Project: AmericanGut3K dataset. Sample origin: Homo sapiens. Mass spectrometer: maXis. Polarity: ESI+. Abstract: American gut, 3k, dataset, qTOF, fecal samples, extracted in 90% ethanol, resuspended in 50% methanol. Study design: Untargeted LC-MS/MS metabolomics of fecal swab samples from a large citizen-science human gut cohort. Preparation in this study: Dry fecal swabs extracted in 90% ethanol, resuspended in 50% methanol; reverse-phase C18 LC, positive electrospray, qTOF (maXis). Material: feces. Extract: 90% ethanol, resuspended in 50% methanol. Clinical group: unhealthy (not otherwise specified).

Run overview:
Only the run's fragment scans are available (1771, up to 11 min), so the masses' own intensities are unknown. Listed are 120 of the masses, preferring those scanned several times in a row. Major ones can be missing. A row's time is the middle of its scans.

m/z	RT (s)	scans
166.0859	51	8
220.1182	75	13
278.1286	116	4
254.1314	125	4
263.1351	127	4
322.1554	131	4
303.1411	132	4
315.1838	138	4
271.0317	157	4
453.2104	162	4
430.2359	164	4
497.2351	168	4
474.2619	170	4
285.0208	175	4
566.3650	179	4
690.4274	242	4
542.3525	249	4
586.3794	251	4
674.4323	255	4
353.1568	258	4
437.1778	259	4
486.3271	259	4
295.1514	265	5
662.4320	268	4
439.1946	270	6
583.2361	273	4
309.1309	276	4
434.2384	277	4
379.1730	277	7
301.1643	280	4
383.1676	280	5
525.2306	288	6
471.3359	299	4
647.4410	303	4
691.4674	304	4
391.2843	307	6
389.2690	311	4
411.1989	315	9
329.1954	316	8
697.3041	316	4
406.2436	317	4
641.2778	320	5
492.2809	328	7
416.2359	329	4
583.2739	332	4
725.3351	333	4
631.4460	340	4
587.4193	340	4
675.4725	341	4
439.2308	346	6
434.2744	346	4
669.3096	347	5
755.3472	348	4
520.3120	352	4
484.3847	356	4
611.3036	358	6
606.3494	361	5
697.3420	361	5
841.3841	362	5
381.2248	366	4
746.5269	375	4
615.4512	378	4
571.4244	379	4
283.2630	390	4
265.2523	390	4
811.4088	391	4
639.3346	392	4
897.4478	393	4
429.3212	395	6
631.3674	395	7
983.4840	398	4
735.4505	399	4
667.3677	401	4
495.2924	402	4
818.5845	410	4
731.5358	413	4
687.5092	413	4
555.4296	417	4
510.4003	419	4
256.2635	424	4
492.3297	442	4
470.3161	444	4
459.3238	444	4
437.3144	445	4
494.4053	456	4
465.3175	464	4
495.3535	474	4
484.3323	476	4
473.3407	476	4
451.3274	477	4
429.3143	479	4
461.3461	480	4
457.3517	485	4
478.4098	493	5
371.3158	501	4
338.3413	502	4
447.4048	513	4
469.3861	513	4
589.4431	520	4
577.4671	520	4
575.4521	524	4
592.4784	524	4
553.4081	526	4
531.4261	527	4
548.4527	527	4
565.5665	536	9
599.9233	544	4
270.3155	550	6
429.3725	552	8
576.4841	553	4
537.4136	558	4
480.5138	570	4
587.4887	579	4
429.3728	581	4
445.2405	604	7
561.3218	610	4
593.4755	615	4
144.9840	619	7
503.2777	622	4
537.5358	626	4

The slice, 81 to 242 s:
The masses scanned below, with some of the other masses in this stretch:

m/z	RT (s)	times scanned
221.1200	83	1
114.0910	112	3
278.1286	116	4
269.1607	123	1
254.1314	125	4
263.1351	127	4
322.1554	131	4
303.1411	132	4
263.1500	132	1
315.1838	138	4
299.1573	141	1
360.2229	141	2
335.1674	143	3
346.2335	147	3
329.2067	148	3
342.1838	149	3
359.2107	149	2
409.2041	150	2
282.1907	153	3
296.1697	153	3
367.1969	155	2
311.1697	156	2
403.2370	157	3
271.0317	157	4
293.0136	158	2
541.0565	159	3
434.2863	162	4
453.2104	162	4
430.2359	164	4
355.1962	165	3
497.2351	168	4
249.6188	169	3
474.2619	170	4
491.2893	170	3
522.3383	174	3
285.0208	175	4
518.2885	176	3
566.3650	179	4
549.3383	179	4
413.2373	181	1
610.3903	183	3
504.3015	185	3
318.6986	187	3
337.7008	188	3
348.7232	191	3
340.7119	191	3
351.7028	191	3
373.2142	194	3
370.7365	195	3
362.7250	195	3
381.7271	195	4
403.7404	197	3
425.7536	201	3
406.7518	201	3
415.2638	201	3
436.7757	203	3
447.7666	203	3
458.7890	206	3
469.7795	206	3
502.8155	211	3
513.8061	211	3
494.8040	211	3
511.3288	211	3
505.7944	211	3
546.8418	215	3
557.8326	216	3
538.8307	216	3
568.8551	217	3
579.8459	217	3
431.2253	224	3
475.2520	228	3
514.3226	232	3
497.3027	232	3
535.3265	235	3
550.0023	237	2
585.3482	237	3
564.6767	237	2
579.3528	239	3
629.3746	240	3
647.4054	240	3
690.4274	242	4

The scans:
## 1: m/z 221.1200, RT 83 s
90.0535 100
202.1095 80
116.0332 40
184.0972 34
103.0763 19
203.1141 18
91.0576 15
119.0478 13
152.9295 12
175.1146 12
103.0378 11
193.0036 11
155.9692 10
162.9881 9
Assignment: Composition C9H18NO5+; not identified further. What was isolated is the M+1 isotope of that ion.

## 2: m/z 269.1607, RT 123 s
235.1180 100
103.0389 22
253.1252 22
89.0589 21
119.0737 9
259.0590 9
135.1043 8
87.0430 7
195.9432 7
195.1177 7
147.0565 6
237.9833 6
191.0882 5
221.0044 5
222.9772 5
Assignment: Low-mass fragments fit 89.0589 C4H9O2+. Often a marker: 89.0589 (polyethylene glycol unit); isomers are possible. Ranked ion formulas (unconfirmed): C12H21N4O3+, score 0.36; C11H25O7+, score 0.15. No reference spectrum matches.

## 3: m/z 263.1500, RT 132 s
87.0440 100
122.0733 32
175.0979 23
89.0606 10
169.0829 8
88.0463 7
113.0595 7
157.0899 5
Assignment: Best ion formula, uncertain: C12H23O6+. This scan alone may not settle the call.
Annotated peaks:
87.0440: C4H7O2+ (loss of C8H16O4)
113.0595: C6H9O2+ (loss of C6H14O4)
122.0733: C8H10O+•

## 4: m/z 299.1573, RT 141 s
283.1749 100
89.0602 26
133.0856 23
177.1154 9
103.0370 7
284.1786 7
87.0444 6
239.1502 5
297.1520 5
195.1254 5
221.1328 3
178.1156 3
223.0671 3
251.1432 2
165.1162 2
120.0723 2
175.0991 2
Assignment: Low-mass fragments fit 89.0602 C4H9O2+, 87.0444 C4H7O2+. Often a marker: 89.0602 (polyethylene glycol unit); isomers are possible. No confident formula. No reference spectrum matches.

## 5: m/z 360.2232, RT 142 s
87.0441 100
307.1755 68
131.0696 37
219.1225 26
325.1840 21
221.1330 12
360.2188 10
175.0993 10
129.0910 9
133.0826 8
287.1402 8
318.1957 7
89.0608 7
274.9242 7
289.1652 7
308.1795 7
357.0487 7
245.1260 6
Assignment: Losses from the precursor: H2O + NH3 to 325.1840. Low-mass fragments fit 129.0910 C7H13O2+, 87.0441 C4H7O2+. No confident formula. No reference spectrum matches.

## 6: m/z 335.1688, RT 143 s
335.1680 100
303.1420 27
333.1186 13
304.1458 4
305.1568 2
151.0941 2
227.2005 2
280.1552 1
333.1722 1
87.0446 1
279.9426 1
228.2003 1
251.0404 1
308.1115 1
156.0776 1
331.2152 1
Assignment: Best ion formula, uncertain: C13H28NaO8+.
Annotated peaks:
87.0446: C4H7O2+
303.1420: C12H24NaO7+ (loss of CH4O)
305.1568: C12H26NaO7+ (loss of CH2O)
335.1680: C13H28NaO8+ precursor
Chance of each structure for C13H28O8 [M+Na]+:
12% COC(OC)C(CO)(CO)CC(CO)(CO)C(OC)OC
88% something else

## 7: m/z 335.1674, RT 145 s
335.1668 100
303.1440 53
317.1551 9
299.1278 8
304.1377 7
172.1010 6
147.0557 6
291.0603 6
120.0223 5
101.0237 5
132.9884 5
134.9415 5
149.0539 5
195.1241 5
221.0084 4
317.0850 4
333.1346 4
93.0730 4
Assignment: Losses from the precursor: H2O to 317.1551. Low-mass fragments fit 101.0237 C4H5O3+. No confident formula. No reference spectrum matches.

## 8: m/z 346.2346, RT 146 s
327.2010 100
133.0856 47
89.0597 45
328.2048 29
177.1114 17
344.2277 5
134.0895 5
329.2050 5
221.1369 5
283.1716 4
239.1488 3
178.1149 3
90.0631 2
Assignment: Tentatively heptaethylene glycol, OCCOCCOCCOCCOCCOCCOCCO (C14H30O8, [M+NH4]+). What was isolated is the M+2 isotope of that ion.

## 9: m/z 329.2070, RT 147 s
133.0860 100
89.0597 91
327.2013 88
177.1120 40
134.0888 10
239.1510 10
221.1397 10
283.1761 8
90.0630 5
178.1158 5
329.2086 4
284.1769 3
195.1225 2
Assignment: Low-mass fragments fit 89.0597 C4H9O2+. Often a marker: 89.0597 (polyethylene glycol unit); isomers are possible. No confident formula. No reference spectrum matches.

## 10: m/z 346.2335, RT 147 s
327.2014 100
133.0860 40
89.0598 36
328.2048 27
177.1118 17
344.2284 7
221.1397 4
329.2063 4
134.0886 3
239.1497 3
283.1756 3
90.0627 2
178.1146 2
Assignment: Low-mass fragments fit 89.0598 C4H9O2+. Often a marker: 89.0598 (polyethylene glycol unit); isomers are possible. No confident formula. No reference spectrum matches.

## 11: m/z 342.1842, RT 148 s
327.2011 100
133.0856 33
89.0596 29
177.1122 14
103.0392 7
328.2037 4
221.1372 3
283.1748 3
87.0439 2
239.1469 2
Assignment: Probably not a sample metabolite as such: magnesium adduct ion, MgC18H28N3S+.

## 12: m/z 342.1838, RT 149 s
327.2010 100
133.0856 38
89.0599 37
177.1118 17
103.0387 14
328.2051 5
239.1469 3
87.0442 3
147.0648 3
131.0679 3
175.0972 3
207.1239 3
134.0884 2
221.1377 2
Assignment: Probably not a sample metabolite as such: magnesium adduct ion, MgC18H28N3S+.

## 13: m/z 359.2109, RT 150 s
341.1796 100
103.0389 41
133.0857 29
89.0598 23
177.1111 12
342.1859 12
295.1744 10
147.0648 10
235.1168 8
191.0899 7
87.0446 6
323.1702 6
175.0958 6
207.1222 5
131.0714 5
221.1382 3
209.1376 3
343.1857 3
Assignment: Probably not a sample metabolite as such: magnesium adduct ion, MgC17H35O4S+.

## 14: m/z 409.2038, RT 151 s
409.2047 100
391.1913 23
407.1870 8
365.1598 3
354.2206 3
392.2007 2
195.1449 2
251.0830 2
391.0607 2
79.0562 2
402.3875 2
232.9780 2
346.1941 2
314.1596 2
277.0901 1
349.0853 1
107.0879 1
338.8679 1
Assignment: Losses from the precursor: H2O to 391.1913. Ranked ion formulas (unconfirmed): C20H27F2N4O3+, score 0.10. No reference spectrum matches.

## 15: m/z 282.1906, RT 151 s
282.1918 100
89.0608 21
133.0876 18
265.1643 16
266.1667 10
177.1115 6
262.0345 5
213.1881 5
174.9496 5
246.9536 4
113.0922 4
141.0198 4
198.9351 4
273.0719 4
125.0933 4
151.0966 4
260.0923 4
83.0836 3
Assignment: Best ion formula, uncertain: C12H28NO6+. This scan alone may not settle the call.

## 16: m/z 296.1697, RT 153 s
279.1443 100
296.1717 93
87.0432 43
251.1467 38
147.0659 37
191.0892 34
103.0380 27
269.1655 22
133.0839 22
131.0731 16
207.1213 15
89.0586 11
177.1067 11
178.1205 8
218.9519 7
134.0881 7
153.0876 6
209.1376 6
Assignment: Losses from the precursor: CH3NO to 251.1467. Low-mass fragments fit 103.0380 C4H7O3+, 89.0586 C4H9O2+, 87.0432 C4H7O2+. No confident formula. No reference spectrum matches.

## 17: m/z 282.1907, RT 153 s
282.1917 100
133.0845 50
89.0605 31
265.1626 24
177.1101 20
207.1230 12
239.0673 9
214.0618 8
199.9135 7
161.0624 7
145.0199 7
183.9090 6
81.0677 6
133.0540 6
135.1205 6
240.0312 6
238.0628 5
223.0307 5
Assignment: Best ion formula, uncertain: C12H28NO6+.

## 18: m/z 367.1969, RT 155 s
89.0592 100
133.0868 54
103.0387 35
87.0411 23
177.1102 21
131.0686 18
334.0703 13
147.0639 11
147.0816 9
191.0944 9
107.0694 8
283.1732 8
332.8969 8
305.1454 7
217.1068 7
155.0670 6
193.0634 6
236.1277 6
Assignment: Ion C16H31O9+, likely [M+H]+ of C16H30O9; structure open. This scan alone may not settle the call.
Annotated peaks:
89.0592: C4H9O2+
103.0387: C4H7O3+
107.0694: C4H11O3+
147.0639: C6H11O4+
193.0634: C14H9O+
217.1068: C10H17O5+ (loss of C6H14O4)
283.1732: C12H27O7+ (loss of C4H4O2)

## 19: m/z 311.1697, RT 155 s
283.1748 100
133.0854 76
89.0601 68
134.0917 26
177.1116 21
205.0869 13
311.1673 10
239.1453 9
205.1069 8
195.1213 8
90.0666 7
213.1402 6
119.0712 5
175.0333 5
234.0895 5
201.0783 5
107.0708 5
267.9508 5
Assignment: Tentatively O=COCCOCCOCCOCCOCCOCCO (C13H26O8, [M+H]+).
Annotated peaks:
89.0601: C4H9O2+
107.0708: C4H11O3+
195.1213: C8H19O5+ (loss of C5H8O3)
205.1069: C9H17O5+ (loss of C4H10O3)
283.1748: C12H27O7+ (loss of CO)
311.1673: C13H27O8+ precursor
Chance of each structure for C13H26O8 [M+H]+:
67% O=COCCOCCOCCOCCOCCOCCO
33% something else

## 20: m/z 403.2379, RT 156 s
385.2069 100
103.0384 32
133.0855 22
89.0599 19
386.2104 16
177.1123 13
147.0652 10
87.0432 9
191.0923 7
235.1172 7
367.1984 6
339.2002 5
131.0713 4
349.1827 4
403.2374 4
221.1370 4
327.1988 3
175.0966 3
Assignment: Probably not a sample metabolite as such: magnesium adduct ion, MgC14H36N4O6Na+.

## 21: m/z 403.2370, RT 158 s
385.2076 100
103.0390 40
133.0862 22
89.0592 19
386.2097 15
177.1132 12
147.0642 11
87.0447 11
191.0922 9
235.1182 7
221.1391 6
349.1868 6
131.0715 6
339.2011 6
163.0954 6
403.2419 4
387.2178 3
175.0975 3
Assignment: Probably not a sample metabolite as such: magnesium adduct ion, MgC14H36N4O6Na+.

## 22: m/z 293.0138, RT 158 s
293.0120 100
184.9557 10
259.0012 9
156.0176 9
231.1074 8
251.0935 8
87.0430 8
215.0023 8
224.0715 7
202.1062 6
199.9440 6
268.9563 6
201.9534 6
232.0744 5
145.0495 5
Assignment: Composition C9H10N4NaO2S2+; not identified further. Another ion of the same compound would help confirm this.

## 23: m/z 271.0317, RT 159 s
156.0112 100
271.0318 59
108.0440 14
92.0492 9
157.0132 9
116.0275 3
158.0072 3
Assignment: Neutral formula C9H10N4O2S2 ([M+H]+); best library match sulfamethizole, SMILES O=S(=O)(Nc1nnc(C)s1)c1ccc(N)cc1.
Annotated peaks:
92.0492: C6H6N+ (*c1ccc(N)cc1)
108.0440: C6H6NO+ (loss of C3H5N3OS2)
116.0275: C3H6N3S+ (loss of C6H5NO2S)
156.0112: C6H6NO2S+ (*S(=O)(=O)c1ccc(N)cc1)
271.0318: C9H11N4O2S2+ precursor

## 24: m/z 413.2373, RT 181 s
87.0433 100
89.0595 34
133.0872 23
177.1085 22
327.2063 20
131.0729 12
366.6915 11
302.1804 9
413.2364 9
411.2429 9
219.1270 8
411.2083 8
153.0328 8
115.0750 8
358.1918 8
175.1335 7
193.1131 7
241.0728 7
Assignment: Composition C18H37O10+; not identified further.
Annotated peaks:
87.0433: C4H7O2+
89.0595: C4H9O2+
115.0750: C6H11O2+
175.1335: C9H19O3+
413.2364: C18H37O10+ precursor

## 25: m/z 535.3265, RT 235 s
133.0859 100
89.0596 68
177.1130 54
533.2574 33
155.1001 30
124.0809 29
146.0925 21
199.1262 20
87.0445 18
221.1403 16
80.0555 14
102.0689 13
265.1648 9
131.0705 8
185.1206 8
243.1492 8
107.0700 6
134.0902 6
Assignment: Best ion formula, uncertain: C30H47O8+. This scan alone may not settle the call.

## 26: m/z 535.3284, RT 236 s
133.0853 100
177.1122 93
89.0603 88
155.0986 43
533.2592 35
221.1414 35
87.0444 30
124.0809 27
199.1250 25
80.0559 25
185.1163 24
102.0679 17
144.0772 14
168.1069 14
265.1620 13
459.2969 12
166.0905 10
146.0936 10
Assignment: Low-mass fragments fit 89.0603 C4H9O2+, 87.0444 C4H7O2+. Often a marker: 89.0603 (polyethylene glycol unit); isomers are possible. No confident formula. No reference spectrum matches.

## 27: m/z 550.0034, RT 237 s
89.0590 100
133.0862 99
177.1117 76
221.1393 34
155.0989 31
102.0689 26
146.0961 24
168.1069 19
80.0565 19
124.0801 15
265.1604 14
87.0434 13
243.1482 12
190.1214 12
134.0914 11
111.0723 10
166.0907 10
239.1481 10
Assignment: Low-mass fragments fit 146.0961 C10H12N+, 89.0590 C4H9O2+, 87.0434 C4H7O2+. Often a marker: 89.0590 (polyethylene glycol unit); isomers are possible. No confident formula. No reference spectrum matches.

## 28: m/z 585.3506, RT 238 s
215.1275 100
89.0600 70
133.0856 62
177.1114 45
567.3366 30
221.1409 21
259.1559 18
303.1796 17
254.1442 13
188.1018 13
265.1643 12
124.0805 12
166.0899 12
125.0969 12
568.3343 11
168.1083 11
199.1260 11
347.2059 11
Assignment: Ion C27H53O13+, likely [M+H]+ of C27H52O13; structure open.
Annotated peaks:
89.0600: C4H9O2+
215.1275: C11H19O4+
265.1643: C12H25O6+
303.1796: C15H27O6+
347.2059: C17H31O7+
567.3366: C27H51O12+ (loss of H2O)
Chance of each structure for C27H52O13 [M+H]+:
17% O=C(O)CCCCCCCC(=O)OCCOCCOCCOCCOCCOCCOCCOCCOCCO (in silico)
4% O=C(CCCCCCCC(=O)OCCOCCOCCOCCOCCO)OCCOCCOCCOCCO (in silico)
79% something else

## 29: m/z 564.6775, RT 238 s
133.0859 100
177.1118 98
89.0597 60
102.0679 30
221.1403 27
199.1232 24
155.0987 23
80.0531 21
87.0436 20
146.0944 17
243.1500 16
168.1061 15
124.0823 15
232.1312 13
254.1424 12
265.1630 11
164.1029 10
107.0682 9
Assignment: Low-mass fragments fit 89.0597 C4H9O2+, 87.0436 C4H7O2+. Often a marker: 89.0597 (polyethylene glycol unit); isomers are possible. No confident formula. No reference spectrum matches.

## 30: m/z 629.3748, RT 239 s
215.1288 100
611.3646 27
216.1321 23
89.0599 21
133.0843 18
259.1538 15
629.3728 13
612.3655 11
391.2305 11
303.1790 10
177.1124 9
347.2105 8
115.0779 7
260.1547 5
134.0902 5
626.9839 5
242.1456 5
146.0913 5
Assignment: Best ion formula, uncertain: C29H57O14+. This scan alone may not settle the call.

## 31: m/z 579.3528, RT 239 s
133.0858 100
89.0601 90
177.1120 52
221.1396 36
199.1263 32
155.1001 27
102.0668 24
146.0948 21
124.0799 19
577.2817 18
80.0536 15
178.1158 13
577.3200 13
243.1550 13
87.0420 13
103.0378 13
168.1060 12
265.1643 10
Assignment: Best ion formula, uncertain: C32H51O9+. This scan alone may not settle the call.
Annotated peaks:
103.0378: C4H7O3+
265.1643: C12H25O6+

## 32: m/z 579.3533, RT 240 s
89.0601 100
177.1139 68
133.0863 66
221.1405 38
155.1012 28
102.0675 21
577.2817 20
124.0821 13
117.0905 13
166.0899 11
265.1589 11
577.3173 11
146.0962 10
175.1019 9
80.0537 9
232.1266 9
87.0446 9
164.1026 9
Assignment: Best ion formula, uncertain: C32H51O9+. This scan alone may not settle the call.
Annotated peaks:
87.0446: C4H7O2+
117.0905: C6H13O2+
265.1589: C19H21O+

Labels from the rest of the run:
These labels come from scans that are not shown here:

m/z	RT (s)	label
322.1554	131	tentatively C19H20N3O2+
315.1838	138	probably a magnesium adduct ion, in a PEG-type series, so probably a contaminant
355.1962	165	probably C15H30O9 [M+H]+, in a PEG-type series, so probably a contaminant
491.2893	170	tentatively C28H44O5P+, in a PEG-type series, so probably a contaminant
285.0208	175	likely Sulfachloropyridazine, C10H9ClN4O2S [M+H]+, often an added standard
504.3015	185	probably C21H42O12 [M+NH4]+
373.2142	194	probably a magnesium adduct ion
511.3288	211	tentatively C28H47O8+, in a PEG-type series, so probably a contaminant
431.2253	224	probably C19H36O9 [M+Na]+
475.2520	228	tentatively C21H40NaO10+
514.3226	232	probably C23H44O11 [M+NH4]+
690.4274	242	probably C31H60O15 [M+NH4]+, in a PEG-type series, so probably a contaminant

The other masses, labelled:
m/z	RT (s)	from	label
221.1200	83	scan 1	perhaps an isotope peak of C9H18NO5+
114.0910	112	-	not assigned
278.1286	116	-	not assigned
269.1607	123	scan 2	not assigned
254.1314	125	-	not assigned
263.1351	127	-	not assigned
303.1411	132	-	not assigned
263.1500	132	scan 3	tentatively C12H23O6+
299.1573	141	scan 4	not assigned
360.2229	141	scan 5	not assigned
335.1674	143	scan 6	tentatively C13H28NaO8+
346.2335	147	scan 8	perhaps an isotope peak of C14H34NO8+
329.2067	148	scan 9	not assigned
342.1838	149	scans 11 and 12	probably a magnesium adduct ion, in a PEG-type series, so probably a contaminant
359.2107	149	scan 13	probably a magnesium adduct ion, in a PEG-type series, so probably a contaminant
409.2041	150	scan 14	not assigned
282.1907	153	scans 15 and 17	tentatively C12H28NO6+
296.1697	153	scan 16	not assigned
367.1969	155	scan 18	probably C16H30O9 [M+H]+
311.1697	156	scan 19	tentatively O=COCCOCCOCCOCCOCCOCCO, C13H26O8 [M+H]+, usually a lab contaminant
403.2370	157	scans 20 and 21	probably a magnesium adduct ion, in a PEG-type series, so probably a contaminant
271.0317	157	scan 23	putatively sulfamethizole, C9H10N4O2S2 [M+H]+, often an added standard
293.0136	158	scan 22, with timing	probably [M+Na]+ of the molecule that gives 271.0317 (putatively sulfamethizole), often an added standard
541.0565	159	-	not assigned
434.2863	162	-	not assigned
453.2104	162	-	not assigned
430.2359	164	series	probably an ethoxylated polymer, one of a series with steps of C2H4O
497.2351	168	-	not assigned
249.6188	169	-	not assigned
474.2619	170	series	probably an ethoxylated polymer, one of a series with steps of C2H4O
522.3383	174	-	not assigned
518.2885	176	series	probably an ethoxylated polymer, one of a series with steps of C2H4O
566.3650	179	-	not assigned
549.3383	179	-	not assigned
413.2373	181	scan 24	C18H37O10+, in a PEG-type series, so probably a contaminant
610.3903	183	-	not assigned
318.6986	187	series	probably an ethoxylated polymer, one of a series with steps of C2H4O
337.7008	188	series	probably an ethoxylated polymer, one of a series with steps of C2H4O
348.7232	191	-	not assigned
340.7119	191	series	probably an ethoxylated polymer, one of a series with steps of C2H4O
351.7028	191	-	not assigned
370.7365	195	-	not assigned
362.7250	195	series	probably an ethoxylated polymer, one of a series with steps of C2H4O
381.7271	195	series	probably an ethoxylated polymer, one of a series with steps of C2H4O
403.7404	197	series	probably an ethoxylated polymer, one of a series with steps of C2H4O
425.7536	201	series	probably an ethoxylated polymer, one of a series with steps of C2H4O
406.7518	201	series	probably an ethoxylated polymer, one of a series with steps of C2H4O
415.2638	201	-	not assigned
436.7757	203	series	probably an ethoxylated polymer, one of a series with steps of C2H4O
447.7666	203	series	probably an ethoxylated polymer, one of a series with steps of C2H4O
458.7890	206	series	probably an ethoxylated polymer, one of a series with steps of C2H4O
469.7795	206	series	probably an ethoxylated polymer, one of a series with steps of C2H4O
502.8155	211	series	probably an ethoxylated polymer, one of a series with steps of C2H4O
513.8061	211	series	probably an ethoxylated polymer, one of a series with steps of C2H4O
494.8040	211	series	probably an ethoxylated polymer, one of a series with steps of C2H4O
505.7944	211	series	probably an ethoxylated polymer, one of a series with steps of C2H4O
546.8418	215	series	probably an ethoxylated polymer, one of a series with steps of C2H4O
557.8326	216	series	probably an ethoxylated polymer, one of a series with steps of C2H4O
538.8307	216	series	probably an ethoxylated polymer, one of a series with steps of C2H4O
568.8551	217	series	probably an ethoxylated polymer, one of a series with steps of C2H4O
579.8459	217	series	probably an ethoxylated polymer, one of a series with steps of C2H4O
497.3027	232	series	probably an ethoxylated polymer, one of a series with steps of C2H4O
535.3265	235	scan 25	tentatively C30H47O8+, in a PEG-type series, so probably a contaminant
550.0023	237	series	probably an ethoxylated polymer, one of a series with steps of C2H4O
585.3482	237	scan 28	probably C27H52O13 [M+H]+, in a PEG-type series, so probably a contaminant
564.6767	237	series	probably an ethoxylated polymer, one of a series with steps of C2H4O
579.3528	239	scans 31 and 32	tentatively C32H51O9+, in a PEG-type series, so probably a contaminant
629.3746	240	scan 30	tentatively C29H57O14+, in a PEG-type series, so probably a contaminant
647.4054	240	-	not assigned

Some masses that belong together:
- At 157 s, 2 masses probably come from one molecule, putatively sulfamethizole (C9H10N4O2S2), often an added standard: 271.0317 [M+H]+ and 293.0136 [M+Na]+.